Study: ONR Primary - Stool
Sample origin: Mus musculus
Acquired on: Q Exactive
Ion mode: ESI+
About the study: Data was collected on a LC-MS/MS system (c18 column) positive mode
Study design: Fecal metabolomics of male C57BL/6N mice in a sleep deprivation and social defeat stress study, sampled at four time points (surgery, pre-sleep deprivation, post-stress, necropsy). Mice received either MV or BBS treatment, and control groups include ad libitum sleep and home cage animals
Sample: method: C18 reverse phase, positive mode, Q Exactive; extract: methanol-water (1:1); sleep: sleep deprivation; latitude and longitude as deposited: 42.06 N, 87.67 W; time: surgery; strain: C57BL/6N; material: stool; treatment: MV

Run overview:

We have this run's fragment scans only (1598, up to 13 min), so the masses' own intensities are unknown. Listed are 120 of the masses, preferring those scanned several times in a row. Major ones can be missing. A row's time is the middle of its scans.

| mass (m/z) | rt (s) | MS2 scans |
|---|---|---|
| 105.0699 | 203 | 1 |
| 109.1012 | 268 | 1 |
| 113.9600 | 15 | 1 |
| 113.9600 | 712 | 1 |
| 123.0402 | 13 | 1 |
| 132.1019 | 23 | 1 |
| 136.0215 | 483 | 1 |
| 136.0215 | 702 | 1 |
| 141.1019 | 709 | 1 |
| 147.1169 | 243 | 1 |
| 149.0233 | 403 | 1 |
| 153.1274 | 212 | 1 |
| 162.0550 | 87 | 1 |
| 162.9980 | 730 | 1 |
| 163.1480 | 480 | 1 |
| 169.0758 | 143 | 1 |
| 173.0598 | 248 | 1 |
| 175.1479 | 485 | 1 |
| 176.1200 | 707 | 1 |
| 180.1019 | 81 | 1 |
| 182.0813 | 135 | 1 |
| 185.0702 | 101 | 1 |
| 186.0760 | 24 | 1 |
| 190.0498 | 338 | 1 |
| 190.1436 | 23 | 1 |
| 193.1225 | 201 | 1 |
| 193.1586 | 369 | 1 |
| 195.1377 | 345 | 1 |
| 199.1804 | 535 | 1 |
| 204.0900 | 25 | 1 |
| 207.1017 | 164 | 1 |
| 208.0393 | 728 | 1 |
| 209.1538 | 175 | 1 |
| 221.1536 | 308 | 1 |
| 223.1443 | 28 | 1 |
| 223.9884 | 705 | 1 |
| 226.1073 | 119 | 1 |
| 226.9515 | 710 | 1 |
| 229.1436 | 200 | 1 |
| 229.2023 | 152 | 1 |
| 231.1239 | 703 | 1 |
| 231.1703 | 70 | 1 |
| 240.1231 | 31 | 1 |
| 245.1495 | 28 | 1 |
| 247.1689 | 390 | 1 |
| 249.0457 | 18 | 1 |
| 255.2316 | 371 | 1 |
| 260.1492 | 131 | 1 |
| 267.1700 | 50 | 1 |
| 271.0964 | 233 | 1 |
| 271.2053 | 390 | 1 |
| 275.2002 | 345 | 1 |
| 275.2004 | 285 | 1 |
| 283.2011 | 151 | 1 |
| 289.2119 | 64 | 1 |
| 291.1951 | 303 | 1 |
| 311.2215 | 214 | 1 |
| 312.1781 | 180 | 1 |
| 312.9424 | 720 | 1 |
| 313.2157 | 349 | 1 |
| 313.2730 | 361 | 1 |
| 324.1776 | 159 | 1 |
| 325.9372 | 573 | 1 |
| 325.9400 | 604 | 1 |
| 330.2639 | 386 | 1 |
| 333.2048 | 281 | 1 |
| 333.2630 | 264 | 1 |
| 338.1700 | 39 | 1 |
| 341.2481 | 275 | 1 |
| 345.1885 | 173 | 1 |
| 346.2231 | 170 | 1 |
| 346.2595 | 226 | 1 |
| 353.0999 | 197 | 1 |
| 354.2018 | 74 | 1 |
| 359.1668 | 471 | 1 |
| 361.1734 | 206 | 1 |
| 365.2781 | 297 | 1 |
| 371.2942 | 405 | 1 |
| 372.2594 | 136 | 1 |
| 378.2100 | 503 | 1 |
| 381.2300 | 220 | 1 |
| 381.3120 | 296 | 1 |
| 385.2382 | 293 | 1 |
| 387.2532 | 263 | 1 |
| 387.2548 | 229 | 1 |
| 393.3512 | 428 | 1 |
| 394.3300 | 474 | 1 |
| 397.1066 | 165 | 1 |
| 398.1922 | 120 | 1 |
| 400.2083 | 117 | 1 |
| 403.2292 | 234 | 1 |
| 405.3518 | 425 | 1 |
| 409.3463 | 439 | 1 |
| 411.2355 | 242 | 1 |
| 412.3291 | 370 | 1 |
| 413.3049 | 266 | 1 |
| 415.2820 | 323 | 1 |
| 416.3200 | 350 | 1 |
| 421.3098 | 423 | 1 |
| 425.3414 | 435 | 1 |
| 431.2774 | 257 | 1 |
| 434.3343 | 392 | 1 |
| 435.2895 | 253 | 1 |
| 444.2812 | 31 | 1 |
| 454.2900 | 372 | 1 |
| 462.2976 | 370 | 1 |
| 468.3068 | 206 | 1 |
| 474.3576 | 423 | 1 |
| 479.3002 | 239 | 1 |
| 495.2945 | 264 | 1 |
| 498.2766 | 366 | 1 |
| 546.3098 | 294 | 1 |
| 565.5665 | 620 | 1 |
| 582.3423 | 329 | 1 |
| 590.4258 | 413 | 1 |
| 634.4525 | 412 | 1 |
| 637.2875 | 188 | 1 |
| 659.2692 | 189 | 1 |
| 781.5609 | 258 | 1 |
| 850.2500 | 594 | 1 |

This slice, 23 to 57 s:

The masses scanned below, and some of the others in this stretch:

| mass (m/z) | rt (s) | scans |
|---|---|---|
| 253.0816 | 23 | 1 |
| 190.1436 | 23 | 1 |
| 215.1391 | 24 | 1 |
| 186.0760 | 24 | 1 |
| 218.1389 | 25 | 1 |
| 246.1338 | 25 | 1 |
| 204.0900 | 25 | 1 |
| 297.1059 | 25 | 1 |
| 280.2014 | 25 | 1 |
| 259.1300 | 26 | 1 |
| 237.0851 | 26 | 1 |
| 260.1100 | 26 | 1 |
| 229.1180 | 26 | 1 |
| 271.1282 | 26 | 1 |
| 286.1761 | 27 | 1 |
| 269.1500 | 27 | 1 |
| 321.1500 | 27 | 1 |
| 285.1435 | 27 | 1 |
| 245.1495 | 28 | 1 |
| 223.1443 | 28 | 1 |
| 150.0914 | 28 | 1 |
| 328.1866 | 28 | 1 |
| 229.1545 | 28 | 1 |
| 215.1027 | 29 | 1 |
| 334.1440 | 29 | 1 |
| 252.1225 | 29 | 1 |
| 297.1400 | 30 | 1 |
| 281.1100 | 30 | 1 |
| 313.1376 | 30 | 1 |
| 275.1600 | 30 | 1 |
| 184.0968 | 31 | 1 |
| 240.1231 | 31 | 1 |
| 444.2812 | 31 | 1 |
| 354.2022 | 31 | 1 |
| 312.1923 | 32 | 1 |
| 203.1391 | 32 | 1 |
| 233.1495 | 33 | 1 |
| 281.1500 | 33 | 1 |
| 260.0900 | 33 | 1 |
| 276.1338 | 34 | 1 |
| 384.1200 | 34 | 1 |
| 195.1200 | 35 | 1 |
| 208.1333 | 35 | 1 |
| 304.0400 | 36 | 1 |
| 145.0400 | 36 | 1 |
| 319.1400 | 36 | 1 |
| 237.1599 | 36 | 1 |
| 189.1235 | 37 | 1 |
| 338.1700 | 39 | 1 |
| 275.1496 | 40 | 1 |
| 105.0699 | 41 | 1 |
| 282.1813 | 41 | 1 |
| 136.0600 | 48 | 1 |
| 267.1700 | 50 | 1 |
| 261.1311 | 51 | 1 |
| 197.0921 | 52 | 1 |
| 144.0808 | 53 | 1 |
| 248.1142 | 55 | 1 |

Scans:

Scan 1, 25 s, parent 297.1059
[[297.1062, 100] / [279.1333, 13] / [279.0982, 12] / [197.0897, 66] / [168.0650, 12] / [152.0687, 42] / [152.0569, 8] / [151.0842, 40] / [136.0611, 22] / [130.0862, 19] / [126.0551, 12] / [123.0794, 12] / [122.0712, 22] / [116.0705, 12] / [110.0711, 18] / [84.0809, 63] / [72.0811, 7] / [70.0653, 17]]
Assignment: Ion C11H18N2NaO6+, likely [M+Na]+ of C11H18N2O6; structure open. Likely class: Carboxylic acids and derivatives.
Chance of each structure for C11H18N2O6 [M+Na]+: CC(=O)NCCCC(NC(=O)CCC(=O)O)C(=O)O (in silico), p=0.11; none of these, p=0.89
Assigned peaks: 70.0653 C4H8N+; 72.0811 C4H10N+; 84.0809 C5H10N+; 116.0705 C5H10NO2+; 126.0551 C6H8NO2+; 130.0862 C6H12NO2+; 136.0611 C4H10NO4+; 151.0842 C6H12N2NaO+; 152.0687 C6H11NNaO2+; 168.0650 C8H10NO3+; 197.0897 C7H14N2NaO3+; 297.1062 precursor

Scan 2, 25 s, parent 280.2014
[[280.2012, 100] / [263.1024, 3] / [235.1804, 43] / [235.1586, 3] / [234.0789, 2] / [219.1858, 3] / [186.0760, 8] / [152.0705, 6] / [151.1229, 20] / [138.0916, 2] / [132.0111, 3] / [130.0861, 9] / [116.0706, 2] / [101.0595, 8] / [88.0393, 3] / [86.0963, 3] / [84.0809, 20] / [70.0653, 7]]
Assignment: Best ion formula, uncertain: C15H26N3O2+.
Assigned peaks: 70.0653 C4H8N+; 84.0809 C5H10N+; 86.0963 C5H12N+; 88.0393 C3H6NO2+; 101.0595 C5H9O2+; 116.0706 C5H10NO2+; 130.0861 C6H12NO2+; 138.0916 C8H12NO+; 151.1229 C9H15N2+; 152.0705 C8H10NO2+; 219.1858 C14H23N2+; 235.1804 C14H23N2O+; 280.2012 precursor

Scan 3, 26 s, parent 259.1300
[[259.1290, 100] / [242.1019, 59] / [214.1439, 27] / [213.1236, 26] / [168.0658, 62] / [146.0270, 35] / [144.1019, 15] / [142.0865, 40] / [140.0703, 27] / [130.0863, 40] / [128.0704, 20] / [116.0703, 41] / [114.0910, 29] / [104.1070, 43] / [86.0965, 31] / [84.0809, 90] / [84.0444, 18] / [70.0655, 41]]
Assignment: Best ion formula, uncertain: C11H19N2O5+.
Assigned peaks: 70.0655 C4H8N+; 84.0444 C4H6NO+; 84.0809 C5H10N+; 86.0965 C5H12N+; 104.1070 C5H14NO+; 114.0910 C6H12NO+; 116.0703 C5H10NO2+; 128.0704 C6H10NO2+; 130.0863 C6H12NO2+; 140.0703 C7H10NO2+; 142.0865 C7H12NO2+; 144.1019 C7H14NO2+; 168.0658 C8H10NO3+; 213.1236 C10H17N2O3+; 242.1019 C11H16NO5+; 259.1290 precursor

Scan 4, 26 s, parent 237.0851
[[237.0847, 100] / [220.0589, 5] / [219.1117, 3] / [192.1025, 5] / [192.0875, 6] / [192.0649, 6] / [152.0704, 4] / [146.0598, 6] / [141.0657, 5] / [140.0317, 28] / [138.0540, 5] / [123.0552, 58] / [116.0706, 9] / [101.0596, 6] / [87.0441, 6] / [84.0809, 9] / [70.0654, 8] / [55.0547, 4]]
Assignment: Best ion formula, uncertain: C9H14N2NaO4+.
Assigned peaks: 55.0547 C4H7+; 70.0654 C4H8N+; 84.0809 C5H10N+; 87.0441 C4H7O2+; 101.0596 C5H9O2+; 116.0706 C5H10NO2+; 123.0552 C6H7N2O+; 140.0317 C4H7NNaO3+; 141.0657 C6H9N2O2+; 146.0598 C9H8NO+; 152.0704 C8H10NO2+; 220.0589 C9H11NNaO4+; 237.0847 precursor

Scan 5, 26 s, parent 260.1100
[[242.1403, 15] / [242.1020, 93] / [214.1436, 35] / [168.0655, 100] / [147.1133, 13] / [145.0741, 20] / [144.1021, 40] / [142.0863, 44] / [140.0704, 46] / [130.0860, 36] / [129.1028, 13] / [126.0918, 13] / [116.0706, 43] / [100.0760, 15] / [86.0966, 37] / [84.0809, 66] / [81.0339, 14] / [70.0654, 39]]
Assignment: Best ion formula, uncertain: C11H18NO6+.
Assigned peaks: 70.0654 C4H8N+; 81.0339 C5H5O+; 84.0809 C5H10N+; 86.0966 C5H12N+; 100.0760 C5H10NO+; 116.0706 C5H10NO2+; 126.0918 C7H12NO+; 130.0860 C6H12NO2+; 140.0704 C7H10NO2+; 142.0863 C7H12NO2+; 144.1021 C7H14NO2+; 168.0655 C8H10NO3+; 242.1020 C11H16NO5+

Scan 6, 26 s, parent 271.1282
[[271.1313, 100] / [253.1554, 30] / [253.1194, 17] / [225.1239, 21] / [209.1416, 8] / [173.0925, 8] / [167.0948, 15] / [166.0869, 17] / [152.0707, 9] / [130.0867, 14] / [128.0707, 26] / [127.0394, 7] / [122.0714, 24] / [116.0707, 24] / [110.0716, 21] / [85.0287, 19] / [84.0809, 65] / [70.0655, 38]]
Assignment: Losses from the precursor: CH2O2 to 225.1239. Fragments with one fitting formula: 173.0925 C7H13N2O3+, 166.0869 C9H12NO2+, 152.0707 C8H10NO2+, 130.0867 C6H12NO2+, 128.0707 C6H10NO2+, 127.0394 C6H7O3+, 122.0714 C6H8N3+, 116.0707 C5H10NO2+, 110.0716 C5H8N3+, 85.0287 C4H5O2+, 84.0809 C5H10N+, 70.0655 C4H8N+. Possible markers: 110.0716 (histidine immonium), 84.0809 (lysine or pipecolate immonium), 70.0655 (proline immonium).

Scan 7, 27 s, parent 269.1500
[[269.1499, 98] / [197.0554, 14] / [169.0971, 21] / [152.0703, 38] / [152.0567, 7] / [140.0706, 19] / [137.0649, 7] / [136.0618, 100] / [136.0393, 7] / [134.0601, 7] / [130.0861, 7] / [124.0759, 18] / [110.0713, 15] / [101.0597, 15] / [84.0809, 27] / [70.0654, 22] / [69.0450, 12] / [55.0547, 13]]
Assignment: Fragments with one fitting formula: 169.0971 C8H13N2O2+, 140.0706 C7H10NO2+, 136.0618 C5H6N5+, 130.0861 C6H12NO2+, 124.0759 C7H10NO+, 110.0713 C5H8N3+, 101.0597 C5H9O2+, 84.0809 C5H10N+, 70.0654 C4H8N+, 69.0450 C3H5N2+, 55.0547 C4H7+. Possible markers: 136.0618 (protonated adenine), 110.0713 (histidine immonium), 84.0809 (lysine or pipecolate immonium).

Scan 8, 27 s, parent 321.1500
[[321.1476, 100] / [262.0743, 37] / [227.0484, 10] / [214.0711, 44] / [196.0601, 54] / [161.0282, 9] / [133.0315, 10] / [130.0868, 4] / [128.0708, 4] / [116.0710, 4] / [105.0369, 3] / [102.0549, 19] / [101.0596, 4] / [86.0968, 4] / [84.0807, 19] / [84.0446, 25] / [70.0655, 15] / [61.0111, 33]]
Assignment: Fragments with one fitting formula: 130.0868 C6H12NO2+, 128.0708 C6H10NO2+, 116.0710 C5H10NO2+, 102.0549 C4H8NO2+, 101.0596 C5H9O2+, 86.0968 C5H12N+, 84.0807 C5H10N+, 84.0446 C4H6NO+, 70.0655 C4H8N+. Possible markers: 84.0807 (lysine or pipecolate immonium), 84.0446 (glutamate or glutamine fragment), 70.0655 (proline immonium).

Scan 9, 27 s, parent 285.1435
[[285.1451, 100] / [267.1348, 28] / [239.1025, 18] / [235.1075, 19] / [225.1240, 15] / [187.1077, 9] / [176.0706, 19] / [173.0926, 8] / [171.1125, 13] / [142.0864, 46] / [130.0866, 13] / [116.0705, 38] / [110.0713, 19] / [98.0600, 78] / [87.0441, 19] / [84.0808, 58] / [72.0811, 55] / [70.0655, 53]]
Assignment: Best ion formula, uncertain: C13H21N2O5+.
Assigned peaks: 70.0655 C4H8N+; 72.0811 C4H10N+; 84.0808 C5H10N+; 87.0441 C4H7O2+; 98.0600 C5H8NO+; 116.0705 C5H10NO2+; 130.0866 C6H12NO2+; 142.0864 C7H12NO2+; 171.1125 C8H15N2O2+; 173.0926 C7H13N2O3+; 176.0706 C10H10NO2+; 187.1077 C8H15N2O3+; 225.1240 C11H17N2O3+; 235.1075 C12H15N2O3+; 239.1025 C11H15N2O4+; 267.1348 C13H19N2O4+; 285.1451 precursor

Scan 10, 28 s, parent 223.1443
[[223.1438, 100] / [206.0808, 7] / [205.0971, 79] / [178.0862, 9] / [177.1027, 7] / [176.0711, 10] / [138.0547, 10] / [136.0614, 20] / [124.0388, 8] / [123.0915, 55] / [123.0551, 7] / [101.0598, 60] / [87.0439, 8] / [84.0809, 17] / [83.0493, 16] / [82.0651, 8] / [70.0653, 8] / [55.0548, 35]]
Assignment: Best ion formula, uncertain: C12H19N2O2+.
Assigned peaks: 55.0548 C4H7+; 70.0653 C4H8N+; 82.0651 C5H8N+; 83.0493 C5H7O+; 84.0809 C5H10N+; 87.0439 C4H7O2+; 101.0598 C5H9O2+; 123.0551 C6H7N2O+; 123.0915 C7H11N2+; 124.0388 C6H6NO2+; 138.0547 C7H8NO2+; 177.1027 C10H13N2O+; 178.0862 C10H12NO2+; 223.1438 precursor

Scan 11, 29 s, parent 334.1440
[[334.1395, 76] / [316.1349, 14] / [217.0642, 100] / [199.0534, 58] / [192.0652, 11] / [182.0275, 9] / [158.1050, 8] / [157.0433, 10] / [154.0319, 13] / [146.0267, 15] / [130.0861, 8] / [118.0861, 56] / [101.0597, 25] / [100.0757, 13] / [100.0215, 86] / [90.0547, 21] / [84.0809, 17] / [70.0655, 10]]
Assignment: Losses from the precursor: H2O to 316.1349. Fragments with one fitting formula: 130.0861 C6H12NO2+, 118.0861 C5H12NO2+, 101.0597 C5H9O2+, 100.0757 C5H10NO+, 90.0547 C3H8NO2+, 84.0809 C5H10N+, 70.0655 C4H8N+. Possible markers: 84.0809 (lysine or pipecolate immonium). Ranked ion formulas (unconfirmed): C13H24N3O5S+, score 0.34.

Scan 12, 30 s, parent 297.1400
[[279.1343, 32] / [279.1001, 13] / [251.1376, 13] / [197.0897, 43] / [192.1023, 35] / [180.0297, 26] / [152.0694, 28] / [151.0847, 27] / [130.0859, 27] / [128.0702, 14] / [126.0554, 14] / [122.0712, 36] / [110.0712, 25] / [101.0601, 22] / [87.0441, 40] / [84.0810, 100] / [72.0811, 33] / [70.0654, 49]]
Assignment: Fragments with one fitting formula: 126.0554 C6H8NO2+, 87.0441 C4H7O2+, 84.0810 C5H10N+, 72.0811 C4H10N+, 70.0654 C4H8N+. Possible markers: 84.0810 (lysine or pipecolate immonium), 70.0654 (proline immonium).

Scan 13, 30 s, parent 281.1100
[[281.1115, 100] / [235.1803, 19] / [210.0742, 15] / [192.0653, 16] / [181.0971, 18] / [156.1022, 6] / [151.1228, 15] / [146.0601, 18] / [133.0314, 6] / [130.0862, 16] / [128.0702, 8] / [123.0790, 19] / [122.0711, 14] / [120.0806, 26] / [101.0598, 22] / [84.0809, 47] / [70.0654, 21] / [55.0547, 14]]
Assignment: Fragments with one fitting formula: 156.1022 C8H14NO2+, 151.1228 C9H15N2+, 130.0862 C6H12NO2+, 122.0711 C6H8N3+, 120.0806 C8H10N+, 101.0598 C5H9O2+, 84.0809 C5H10N+, 70.0654 C4H8N+, 55.0547 C4H7+. Possible markers: 120.0806 (phenylalanine immonium), 84.0809 (lysine or pipecolate immonium), 70.0654 (proline immonium).

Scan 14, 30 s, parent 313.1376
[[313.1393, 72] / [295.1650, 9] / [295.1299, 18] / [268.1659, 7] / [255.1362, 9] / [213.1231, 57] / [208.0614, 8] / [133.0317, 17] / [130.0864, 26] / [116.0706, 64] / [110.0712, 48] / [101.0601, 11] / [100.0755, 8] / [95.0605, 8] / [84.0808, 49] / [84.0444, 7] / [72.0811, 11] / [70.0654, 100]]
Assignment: Ion C14H21N2O6+, likely [M+H]+ of C14H20N2O6; structure open.
Chance of each structure for C14H20N2O6 [M+H]+: O=C(O)CCC(=O)N1CCCC1C(=O)N1CCCC1C(=O)O (in silico), p=0.19; none of these, p=0.81
Assigned peaks: 70.0654 C4H8N+; 72.0811 C4H10N+; 84.0444 C4H6NO+; 84.0808 C5H10N+; 95.0605 C5H7N2+; 100.0755 C5H10NO+; 101.0601 C5H9O2+; 116.0706 C5H10NO2+; 130.0864 C6H12NO2+; 208.0614 C10H10NO4+; 213.1231 C10H17N2O3+; 295.1299 C14H19N2O5+; 313.1393 precursor

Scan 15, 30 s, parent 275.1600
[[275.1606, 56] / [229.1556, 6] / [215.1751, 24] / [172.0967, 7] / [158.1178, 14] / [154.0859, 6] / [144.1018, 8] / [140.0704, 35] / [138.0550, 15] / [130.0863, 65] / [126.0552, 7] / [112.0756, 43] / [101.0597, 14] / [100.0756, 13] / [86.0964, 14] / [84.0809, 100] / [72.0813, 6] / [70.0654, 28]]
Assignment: Ion C12H23N2O5+, likely [M+H]+ of C12H22N2O5; structure open. Likely class: Carboxylic acids and derivatives.
Chance of each structure for C12H22N2O5 [M+H]+: CC(C)C(NCC(=O)NC(C(=O)O)C(C)C)C(=O)O, p=0.15; none of these, p=0.85
Assigned peaks: 70.0654 C4H8N+; 72.0813 C4H10N+; 84.0809 C5H10N+; 86.0964 C5H12N+; 100.0756 C5H10NO+; 101.0597 C5H9O2+; 112.0756 C6H10NO+; 126.0552 C6H8NO2+; 130.0863 C6H12NO2+; 138.0550 C7H8NO2+; 140.0704 C7H10NO2+; 144.1018 C7H14NO2+; 154.0859 C8H12NO2+; 158.1178 C8H16NO2+; 172.0967 C8H14NO3+; 229.1556 C11H21N2O3+; 275.1606 precursor

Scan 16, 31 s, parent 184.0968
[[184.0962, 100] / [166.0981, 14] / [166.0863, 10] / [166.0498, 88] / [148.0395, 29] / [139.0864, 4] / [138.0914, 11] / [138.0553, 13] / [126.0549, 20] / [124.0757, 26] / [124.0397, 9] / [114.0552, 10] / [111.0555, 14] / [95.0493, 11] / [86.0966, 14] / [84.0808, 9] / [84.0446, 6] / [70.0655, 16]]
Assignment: Ion formula C9H14NO3+; adduct and structure open.
Assigned peaks: 70.0655 C4H8N+; 84.0446 C4H6NO+; 84.0808 C5H10N+; 86.0966 C5H12N+; 95.0493 C6H7O+; 114.0552 C5H8NO2+; 124.0397 C6H6NO2+; 124.0757 C7H10NO+; 126.0549 C6H8NO2+; 138.0553 C7H8NO2+; 138.0914 C8H12NO+; 166.0863 C9H12NO2+; 184.0962 precursor

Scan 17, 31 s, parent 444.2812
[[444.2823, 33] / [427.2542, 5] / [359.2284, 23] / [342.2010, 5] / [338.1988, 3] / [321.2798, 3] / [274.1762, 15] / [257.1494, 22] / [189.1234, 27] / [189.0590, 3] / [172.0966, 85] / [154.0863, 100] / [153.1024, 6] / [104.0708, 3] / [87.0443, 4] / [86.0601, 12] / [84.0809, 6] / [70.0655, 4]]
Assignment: Fragments with one fitting formula: 172.0966 C8H14NO3+, 154.0863 C8H12NO2+, 153.1024 C8H13N2O+, 86.0601 C4H8NO+, 84.0809 C5H10N+. Ranked ion formulas (unconfirmed): C20H38N5O6+, score 0.45.

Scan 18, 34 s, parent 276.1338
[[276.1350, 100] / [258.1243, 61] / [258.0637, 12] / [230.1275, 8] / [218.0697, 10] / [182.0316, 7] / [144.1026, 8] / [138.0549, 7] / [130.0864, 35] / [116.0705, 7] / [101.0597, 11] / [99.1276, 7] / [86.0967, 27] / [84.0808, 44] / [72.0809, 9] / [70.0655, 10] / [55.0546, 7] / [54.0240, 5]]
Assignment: Best ion formula, uncertain: C14H18N3O3+.
Chance of each structure for C14H17N3O3 [M+H]+: Alanyl-tryptophan, CC(N)C(=O)NC(Cc1c[nH]c2ccccc12)C(=O)O, p=0.13; none of these, p=0.87
Assigned peaks: 55.0546 C4H7+; 70.0655 C4H8N+; 72.0809 C4H10N+; 84.0808 C5H10N+; 86.0967 C5H12N+; 101.0597 C5H9O2+; 116.0705 C5H10NO2+; 130.0864 C6H12NO2+; 138.0549 C7H8NO2+; 144.1026 C7H14NO2+; 258.1243 C14H16N3O2+; 276.1350 precursor

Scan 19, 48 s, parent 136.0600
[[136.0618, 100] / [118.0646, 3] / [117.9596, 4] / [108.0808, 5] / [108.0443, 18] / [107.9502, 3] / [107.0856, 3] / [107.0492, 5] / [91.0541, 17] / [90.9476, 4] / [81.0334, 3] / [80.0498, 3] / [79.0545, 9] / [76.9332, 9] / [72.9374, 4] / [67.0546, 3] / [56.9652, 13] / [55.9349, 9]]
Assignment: Ion formula C4H10NO4+; adduct and structure open. May be an in-source fragment.

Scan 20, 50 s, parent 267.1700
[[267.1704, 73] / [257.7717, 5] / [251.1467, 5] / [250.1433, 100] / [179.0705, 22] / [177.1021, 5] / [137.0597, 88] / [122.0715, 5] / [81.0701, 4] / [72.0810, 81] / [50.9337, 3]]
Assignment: [M+H]+ of C14H22N2O3, probably COc1cc(CCC(=O)NCCCCN)ccc1O. Likely class: Phenols.
Chance of each structure for C14H22N2O3 [M+H]+: COc1cc(CCC(=O)NCCCCN)ccc1O, p=0.77; none of these, p=0.23
Assigned peaks: 72.0810 C4H10N+ from *CCCCN; 137.0597 C8H9O2+ from *Cc1ccc(O)c(OC)c1; 177.1021 C10H13N2O+; 179.0705 C10H11O3+ from *C(=O)CCc1ccc(O)c(OC)c1; 250.1433 C14H20NO3+; 267.1704 precursor

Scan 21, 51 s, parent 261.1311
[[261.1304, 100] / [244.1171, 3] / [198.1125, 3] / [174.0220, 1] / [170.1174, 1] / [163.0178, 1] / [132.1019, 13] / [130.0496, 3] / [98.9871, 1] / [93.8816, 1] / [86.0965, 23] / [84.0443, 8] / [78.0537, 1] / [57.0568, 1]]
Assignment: Fragments with one fitting formula: 132.1019 C6H14NO2+, 86.0965 C5H12N+, 84.0443 C4H6NO+. Possible markers: 86.0965 (leucine or isoleucine immonium), 84.0443 (glutamate or glutamine fragment).

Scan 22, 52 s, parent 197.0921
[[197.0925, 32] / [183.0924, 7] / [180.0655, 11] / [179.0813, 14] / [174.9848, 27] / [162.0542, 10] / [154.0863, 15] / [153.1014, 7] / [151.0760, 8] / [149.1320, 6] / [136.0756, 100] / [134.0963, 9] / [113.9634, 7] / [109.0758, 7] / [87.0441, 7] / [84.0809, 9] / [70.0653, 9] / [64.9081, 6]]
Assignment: Ion formula C9H13N2O3+; adduct and structure open.
Assigned peaks: 70.0653 C4H8N+; 84.0809 C5H10N+; 87.0441 C4H7O2+; 109.0758 C6H9N2+; 136.0756 C8H10NO+; 153.1014 C8H13N2O+; 154.0863 C8H12NO2+; 162.0542 C9H8NO2+; 179.0813 C9H11N2O2+; 180.0655 C9H10NO3+; 197.0925 precursor

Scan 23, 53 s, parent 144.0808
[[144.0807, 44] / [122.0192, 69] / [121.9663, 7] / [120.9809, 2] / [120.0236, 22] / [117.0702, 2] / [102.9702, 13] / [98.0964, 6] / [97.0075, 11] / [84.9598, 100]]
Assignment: Best ion formula, uncertain: C10H10N+. The call may need more than this one scan. Some main peaks are unassigned, so the spectrum may be mixed.

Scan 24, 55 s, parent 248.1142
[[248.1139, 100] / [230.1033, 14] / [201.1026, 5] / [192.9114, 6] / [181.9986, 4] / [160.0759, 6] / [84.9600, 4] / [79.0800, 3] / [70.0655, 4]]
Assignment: Ion C11H14N5O2+, likely [M+H]+ of C11H13N5O2; structure open. This scan alone may not settle the call.
Chance of each structure for C11H15N5O3 [M+H-H2O]+: Galidesivir, N=c1[nH]cnc2c(C3NC(CO)C(O)C3O)c[nH]c12, p=0.10; none of these, p=0.90
Assigned peaks: 70.0655 C4H8N+; 230.1033 C11H12N5O+; 248.1139 precursor

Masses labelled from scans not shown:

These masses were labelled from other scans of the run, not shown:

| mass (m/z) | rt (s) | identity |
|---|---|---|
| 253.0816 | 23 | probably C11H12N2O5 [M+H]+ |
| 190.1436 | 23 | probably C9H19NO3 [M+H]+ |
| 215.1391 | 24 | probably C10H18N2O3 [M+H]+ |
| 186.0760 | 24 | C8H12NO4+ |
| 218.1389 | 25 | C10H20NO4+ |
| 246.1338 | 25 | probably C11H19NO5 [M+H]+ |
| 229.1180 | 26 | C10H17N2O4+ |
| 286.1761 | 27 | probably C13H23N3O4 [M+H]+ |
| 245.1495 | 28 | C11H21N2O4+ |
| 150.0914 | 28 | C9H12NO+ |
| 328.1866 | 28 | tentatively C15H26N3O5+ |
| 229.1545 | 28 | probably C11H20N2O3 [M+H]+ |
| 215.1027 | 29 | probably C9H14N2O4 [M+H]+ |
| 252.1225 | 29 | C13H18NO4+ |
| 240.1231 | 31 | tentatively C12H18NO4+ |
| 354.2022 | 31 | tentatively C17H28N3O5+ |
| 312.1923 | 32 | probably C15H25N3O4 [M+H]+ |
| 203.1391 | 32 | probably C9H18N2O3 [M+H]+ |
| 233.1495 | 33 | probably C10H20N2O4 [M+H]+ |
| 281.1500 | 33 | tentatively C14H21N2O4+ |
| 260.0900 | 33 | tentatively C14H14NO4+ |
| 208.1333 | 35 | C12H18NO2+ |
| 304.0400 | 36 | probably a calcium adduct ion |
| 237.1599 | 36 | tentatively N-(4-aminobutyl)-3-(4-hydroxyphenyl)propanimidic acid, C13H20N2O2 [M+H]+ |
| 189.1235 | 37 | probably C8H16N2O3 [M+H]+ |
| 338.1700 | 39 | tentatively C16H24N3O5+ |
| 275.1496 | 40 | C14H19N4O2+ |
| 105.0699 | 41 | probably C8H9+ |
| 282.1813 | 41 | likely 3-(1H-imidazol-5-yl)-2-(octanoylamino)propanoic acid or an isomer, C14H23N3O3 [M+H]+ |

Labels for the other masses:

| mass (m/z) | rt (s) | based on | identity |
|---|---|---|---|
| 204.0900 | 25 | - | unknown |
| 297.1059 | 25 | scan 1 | probably C11H18N2O6 [M+Na]+ |
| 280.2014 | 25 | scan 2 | tentatively C15H26N3O2+ |
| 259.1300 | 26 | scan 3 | tentatively C11H19N2O5+ |
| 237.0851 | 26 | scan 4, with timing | probably [M+Na]+ of the molecule that gives 215.1027 (C9H14N2O4) |
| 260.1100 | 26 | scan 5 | tentatively C11H18NO6+ |
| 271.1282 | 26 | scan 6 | unknown |
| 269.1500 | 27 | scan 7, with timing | probably [M+H-NH3]+ of the molecule that gives 286.1761 (C13H23N3O4) |
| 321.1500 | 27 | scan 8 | unknown |
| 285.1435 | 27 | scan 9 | tentatively C13H21N2O5+ |
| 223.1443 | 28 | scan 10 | tentatively C12H19N2O2+ |
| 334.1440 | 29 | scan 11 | unknown |
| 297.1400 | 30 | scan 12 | unknown |
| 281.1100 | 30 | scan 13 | unknown |
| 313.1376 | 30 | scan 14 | probably C14H20N2O6 [M+H]+ |
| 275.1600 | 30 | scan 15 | probably C12H22N2O5 [M+H]+ |
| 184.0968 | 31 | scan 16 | C9H14NO3+ |
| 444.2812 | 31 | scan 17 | unknown |
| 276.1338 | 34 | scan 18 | tentatively C14H18N3O3+ |
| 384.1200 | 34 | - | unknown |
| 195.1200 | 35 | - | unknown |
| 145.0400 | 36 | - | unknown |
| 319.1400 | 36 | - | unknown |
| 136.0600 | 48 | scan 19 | probably C4H10NO4+ |
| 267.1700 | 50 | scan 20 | likely COc1cc(CCC(=O)NCCCCN)ccc1O, C14H22N2O3 [M+H]+ |
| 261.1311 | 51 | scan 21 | unknown |
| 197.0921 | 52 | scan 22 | C9H13N2O3+ |
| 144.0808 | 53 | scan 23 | tentatively C10H10N+ (the spectrum may be mixed) |
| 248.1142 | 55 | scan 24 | probably C11H13N5O2 [M+H]+ |

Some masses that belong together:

- At 27 s, 2 masses probably come from one molecule, C13H23N3O4: 286.1761 [M+H]+ and 269.1500 [M+H-NH3]+.
- At 29 s, 2 masses probably come from one molecule, C9H14N2O4: 215.1027 [M+H]+ and 237.0851 [M+Na]+.